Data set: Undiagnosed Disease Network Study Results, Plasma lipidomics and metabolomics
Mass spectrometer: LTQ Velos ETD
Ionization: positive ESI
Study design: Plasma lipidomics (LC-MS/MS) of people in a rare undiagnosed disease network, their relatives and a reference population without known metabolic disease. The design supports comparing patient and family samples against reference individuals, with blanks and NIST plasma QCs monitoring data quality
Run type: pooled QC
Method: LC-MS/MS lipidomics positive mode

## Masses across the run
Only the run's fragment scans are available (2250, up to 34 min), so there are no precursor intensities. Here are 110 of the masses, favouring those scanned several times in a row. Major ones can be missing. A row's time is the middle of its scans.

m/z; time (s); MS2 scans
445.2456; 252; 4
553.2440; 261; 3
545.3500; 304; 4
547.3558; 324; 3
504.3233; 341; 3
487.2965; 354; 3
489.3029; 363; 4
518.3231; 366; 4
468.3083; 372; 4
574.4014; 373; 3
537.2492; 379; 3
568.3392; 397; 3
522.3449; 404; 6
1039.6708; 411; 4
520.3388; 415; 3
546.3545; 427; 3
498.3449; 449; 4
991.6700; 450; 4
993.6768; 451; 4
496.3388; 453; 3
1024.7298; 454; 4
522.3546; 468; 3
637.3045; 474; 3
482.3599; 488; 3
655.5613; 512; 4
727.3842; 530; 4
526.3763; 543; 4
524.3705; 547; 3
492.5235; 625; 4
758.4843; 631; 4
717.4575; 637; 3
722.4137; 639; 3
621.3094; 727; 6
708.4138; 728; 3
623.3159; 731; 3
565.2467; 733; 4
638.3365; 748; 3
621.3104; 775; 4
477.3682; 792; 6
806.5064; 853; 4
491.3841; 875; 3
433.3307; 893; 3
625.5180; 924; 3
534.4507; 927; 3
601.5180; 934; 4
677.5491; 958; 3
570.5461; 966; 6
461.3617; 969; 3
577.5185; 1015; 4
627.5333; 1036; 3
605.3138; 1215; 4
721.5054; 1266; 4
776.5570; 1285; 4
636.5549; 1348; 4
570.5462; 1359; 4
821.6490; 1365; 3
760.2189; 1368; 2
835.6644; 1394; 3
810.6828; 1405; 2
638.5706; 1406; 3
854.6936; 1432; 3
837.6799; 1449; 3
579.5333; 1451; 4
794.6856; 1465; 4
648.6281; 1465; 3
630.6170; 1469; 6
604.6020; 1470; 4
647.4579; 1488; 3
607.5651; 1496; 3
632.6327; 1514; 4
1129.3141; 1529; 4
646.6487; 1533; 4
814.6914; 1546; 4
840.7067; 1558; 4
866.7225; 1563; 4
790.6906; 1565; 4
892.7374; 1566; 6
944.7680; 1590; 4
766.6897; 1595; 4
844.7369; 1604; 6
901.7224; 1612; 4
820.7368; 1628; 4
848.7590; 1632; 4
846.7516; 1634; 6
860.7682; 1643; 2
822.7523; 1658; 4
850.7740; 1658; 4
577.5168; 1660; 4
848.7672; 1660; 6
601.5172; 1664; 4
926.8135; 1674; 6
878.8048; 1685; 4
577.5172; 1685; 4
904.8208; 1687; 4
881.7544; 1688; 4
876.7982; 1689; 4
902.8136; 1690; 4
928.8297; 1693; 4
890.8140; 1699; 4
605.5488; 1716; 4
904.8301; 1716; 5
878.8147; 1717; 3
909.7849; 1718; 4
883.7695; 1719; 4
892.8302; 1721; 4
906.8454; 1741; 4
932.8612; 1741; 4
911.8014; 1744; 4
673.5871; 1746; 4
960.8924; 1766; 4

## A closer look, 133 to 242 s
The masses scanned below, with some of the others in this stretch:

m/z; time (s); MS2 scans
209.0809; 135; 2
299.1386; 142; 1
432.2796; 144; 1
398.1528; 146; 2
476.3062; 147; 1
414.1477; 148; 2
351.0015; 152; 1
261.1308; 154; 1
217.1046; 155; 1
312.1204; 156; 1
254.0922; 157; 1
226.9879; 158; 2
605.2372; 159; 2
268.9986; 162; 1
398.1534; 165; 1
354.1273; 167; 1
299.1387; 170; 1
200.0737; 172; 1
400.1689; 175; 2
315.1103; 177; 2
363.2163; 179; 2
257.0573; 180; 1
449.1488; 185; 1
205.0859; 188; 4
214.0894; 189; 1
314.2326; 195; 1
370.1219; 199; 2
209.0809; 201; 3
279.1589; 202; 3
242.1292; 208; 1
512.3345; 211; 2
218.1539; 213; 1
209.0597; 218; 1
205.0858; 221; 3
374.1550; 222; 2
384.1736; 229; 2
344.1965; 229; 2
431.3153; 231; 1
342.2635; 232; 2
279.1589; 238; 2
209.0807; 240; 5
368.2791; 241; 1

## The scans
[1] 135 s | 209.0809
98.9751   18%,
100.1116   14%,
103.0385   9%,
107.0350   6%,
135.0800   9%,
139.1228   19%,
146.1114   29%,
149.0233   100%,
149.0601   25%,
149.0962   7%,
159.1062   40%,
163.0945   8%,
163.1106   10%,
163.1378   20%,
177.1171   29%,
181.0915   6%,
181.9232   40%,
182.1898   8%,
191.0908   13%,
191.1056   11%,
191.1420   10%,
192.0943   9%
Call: Best ion formula, uncertain: C11H13O4+.

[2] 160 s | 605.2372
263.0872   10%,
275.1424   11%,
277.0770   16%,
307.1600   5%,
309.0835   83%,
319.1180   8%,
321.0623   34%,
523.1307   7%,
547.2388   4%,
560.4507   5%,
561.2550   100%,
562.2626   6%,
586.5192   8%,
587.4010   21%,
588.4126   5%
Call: Best ion formula, uncertain: C33H34N4NaO6+. Another ion of the same compound would help confirm this.
Peaks:
263.0872 C10H14N3NaO4+•
275.1424 C20H19O+

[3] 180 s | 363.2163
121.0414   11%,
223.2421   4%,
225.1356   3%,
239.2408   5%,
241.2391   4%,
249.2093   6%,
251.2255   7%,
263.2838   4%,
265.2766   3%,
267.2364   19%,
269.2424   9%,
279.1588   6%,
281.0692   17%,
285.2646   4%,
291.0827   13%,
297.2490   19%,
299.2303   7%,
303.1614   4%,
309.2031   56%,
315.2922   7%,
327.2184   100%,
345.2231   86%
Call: Best ion formula, uncertain: C21H31O5+. A better scan would help confirm this. Much of the strong signal is not assigned to this ion.

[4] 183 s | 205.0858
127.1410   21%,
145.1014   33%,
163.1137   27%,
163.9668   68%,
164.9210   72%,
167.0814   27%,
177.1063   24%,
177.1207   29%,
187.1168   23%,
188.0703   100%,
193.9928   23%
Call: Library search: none. No formula scored well. By mass alone: 145.1014 C11H13+.

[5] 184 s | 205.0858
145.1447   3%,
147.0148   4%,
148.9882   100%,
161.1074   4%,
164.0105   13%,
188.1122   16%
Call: Best ion formula, uncertain: C12H13O3+. A better scan would help confirm this. Much of the strong signal is not assigned to this ion.

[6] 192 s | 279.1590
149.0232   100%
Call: Likely formula C16H22O4 ([M+H]+, ion C16H23O4+). Class: Benzene and substituted derivatives.
Structure candidates for C16H22O4 [M+H]+, most likely first:
Diisobutyl phthalate, CC(C)COC(=O)c1ccccc1C(=O)OCC(C)C 25%
Dibutyl phthalate, CCCCOC(=O)c1ccccc1C(=O)OCCCC 7%
Octyl hydrogen phthalate, CCCCCCCCOC(=O)c1ccccc1C(=O)O 6%
not listed 62%
Peaks:
149.0232 C8H5O3+

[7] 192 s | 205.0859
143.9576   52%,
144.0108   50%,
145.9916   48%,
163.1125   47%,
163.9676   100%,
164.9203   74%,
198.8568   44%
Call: Best ion formula, uncertain: C12H13O3+. A better scan would help confirm this.

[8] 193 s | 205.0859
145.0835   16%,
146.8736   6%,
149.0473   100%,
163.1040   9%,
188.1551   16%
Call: Best ion formula, uncertain: C12H13O3+. A better scan would help confirm this. Much of the strong signal is not assigned to this ion.

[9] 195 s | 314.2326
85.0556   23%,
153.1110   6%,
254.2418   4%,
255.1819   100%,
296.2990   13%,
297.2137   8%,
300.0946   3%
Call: Best ion formula, uncertain: C17H32NO4+. A better scan would help confirm this.

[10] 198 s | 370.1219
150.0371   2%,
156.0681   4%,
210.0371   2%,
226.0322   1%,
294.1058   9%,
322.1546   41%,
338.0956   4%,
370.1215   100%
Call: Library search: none. Formula candidates: C19H20N3O3S+ 0.69. Top candidate: [M+H]+ of C19H19N3O3S. If C19H20N3O3S+: peaks explained: 338.0956 C18H16N3O2S+, 322.1546 C19H20N3O2+, 294.1058 C17H16N3S+, 210.0371 C13H8NS+, 150.0371 C8H8NS+. Precursor loses CH4O to 338.0956.

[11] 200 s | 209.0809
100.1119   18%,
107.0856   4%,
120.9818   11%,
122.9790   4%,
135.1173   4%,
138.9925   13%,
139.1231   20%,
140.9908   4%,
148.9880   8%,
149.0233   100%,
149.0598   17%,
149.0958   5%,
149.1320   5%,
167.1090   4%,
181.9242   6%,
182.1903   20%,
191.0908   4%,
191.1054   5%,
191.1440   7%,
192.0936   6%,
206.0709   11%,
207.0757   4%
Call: Best ion formula, uncertain: C11H13O4+.
Peaks:
149.0233 C8H5O3+ (loss of C3H8O)
149.0598 C9H9O2+ (loss of C2H4O2)

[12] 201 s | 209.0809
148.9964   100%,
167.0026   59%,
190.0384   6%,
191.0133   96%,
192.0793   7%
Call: Best ion formula, uncertain: C11H13O4+. A better scan would help confirm this. Much of the strong signal is not assigned to this ion.

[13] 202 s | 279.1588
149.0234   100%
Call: [M+H]+ of C16H22O4; a weak lead is Dibutyl phthalate, CCCCOC(=O)c1ccccc1C(=O)OCCCC or something close to it. Class: Benzene and substituted derivatives.
Peaks:
149.0234 C8H5O3+

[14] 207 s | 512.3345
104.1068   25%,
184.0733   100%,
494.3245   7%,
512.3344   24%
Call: A weak lead: LPC 16:0;O, C24H50NO8P, [M+H]+.
Peaks:
104.1068 C5H14NO+
184.0733 C5H15NO4P+
494.3245 C24H49NO7P+ (loss of H2O)
512.3344 precursor

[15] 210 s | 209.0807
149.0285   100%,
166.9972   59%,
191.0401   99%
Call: Likely calcium adduct ion: CaC5H17N2O4+. A better scan would help confirm this.

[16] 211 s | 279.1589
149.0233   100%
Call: Likely formula C16H22O4 ([M+H]+, ion C16H23O4+).
Structure candidates for C16H22O4 [M+H]+, most likely first:
Diisobutyl phthalate, CC(C)COC(=O)c1ccccc1C(=O)OCC(C)C 29%
Dibutyl phthalate, CCCCOC(=O)c1ccccc1C(=O)OCCCC 7%
Octyl hydrogen phthalate, CCCCCCCCOC(=O)c1ccccc1C(=O)O 5%
not listed 59%
Peaks:
149.0233 C8H5O3+

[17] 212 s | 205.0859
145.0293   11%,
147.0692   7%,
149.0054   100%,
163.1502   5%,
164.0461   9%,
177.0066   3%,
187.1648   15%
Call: Best ion formula, uncertain: C12H13O3+. A better scan would help confirm this. Much of the strong signal is not assigned to this ion.

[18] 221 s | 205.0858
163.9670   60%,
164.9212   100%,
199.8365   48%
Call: Best ion formula, uncertain: C12H13O3+. A better scan would help confirm this.

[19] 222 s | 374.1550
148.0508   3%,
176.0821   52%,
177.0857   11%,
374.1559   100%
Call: [M+H]+ of C19H22ClN5O; best candidate, uncertain: Trazodone, O=c1n(CCCN2CCN(c3cccc(Cl)c3)CC2)nc2ccccn12. What was isolated is the M+2 isotope of that ion.

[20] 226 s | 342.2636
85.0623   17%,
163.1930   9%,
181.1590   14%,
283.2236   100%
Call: Best ion formula, uncertain: C19H36NO4+. A better scan would help confirm this. Much of the strong signal is not assigned to this ion.

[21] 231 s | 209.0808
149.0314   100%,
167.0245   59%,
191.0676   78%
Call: Likely calcium adduct ion: CaC5H17N2O4+. A better scan would help confirm this.

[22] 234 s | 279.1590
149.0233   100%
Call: [M+H]+ of C16H22O4; a weak lead is Dibutyl phthalate, CCCCOC(=O)c1ccccc1C(=O)OCCCC or something close to it. Class: Benzene and substituted derivatives.
Peaks:
149.0233 C8H5O3+

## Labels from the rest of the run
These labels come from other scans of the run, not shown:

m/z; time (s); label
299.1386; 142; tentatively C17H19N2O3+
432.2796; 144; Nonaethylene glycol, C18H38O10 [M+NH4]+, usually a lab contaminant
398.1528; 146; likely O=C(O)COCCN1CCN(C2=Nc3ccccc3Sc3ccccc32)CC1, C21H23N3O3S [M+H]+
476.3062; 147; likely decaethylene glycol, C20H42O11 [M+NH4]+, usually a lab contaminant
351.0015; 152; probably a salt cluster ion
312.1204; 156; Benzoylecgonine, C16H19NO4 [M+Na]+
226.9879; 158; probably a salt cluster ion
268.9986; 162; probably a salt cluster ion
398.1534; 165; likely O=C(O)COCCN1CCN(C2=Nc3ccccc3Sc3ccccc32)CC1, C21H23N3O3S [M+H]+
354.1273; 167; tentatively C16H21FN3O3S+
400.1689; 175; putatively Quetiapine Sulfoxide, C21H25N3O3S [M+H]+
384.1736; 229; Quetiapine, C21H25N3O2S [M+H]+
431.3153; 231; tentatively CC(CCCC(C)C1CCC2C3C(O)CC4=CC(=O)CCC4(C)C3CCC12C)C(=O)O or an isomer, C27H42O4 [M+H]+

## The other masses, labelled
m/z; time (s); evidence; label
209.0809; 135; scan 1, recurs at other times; tentatively C11H13O4+ (perhaps background, or a peak's tail)
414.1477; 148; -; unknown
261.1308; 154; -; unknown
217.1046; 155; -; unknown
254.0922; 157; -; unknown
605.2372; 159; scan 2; tentatively C33H34N4NaO6+
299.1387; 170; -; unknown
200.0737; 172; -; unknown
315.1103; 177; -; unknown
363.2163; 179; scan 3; tentatively C21H31O5+ (the spectrum may be mixed)
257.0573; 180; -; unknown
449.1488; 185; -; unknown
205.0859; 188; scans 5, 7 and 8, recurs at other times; tentatively C12H13O3+ (the spectrum may be mixed) (perhaps background, or a peak's tail)
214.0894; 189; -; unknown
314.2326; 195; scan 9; tentatively C17H32NO4+
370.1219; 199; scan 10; unknown
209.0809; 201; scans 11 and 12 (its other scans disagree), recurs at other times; tentatively C11H13O4+ (perhaps background, or a peak's tail)
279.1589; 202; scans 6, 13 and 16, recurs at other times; tentatively Dibutyl phthalate or an isomer, C16H22O4 [M+H]+, usually a lab contaminant (perhaps background, or a peak's tail)
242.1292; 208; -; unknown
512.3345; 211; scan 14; tentatively LPC 16:0;O, C24H50NO8P [M+H]+
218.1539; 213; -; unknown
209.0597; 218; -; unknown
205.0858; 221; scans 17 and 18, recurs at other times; tentatively C12H13O3+ (the spectrum may be mixed) (perhaps background, or a peak's tail)
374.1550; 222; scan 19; perhaps an isotope peak of C19H23ClN5O+
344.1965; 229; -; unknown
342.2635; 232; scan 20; tentatively C19H36NO4+ (the spectrum may be mixed)
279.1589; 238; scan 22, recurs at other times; tentatively Dibutyl phthalate or an isomer, C16H22O4 [M+H]+, usually a lab contaminant (perhaps background, or a peak's tail)
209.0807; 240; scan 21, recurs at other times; probably a calcium adduct ion (perhaps background, or a peak's tail)
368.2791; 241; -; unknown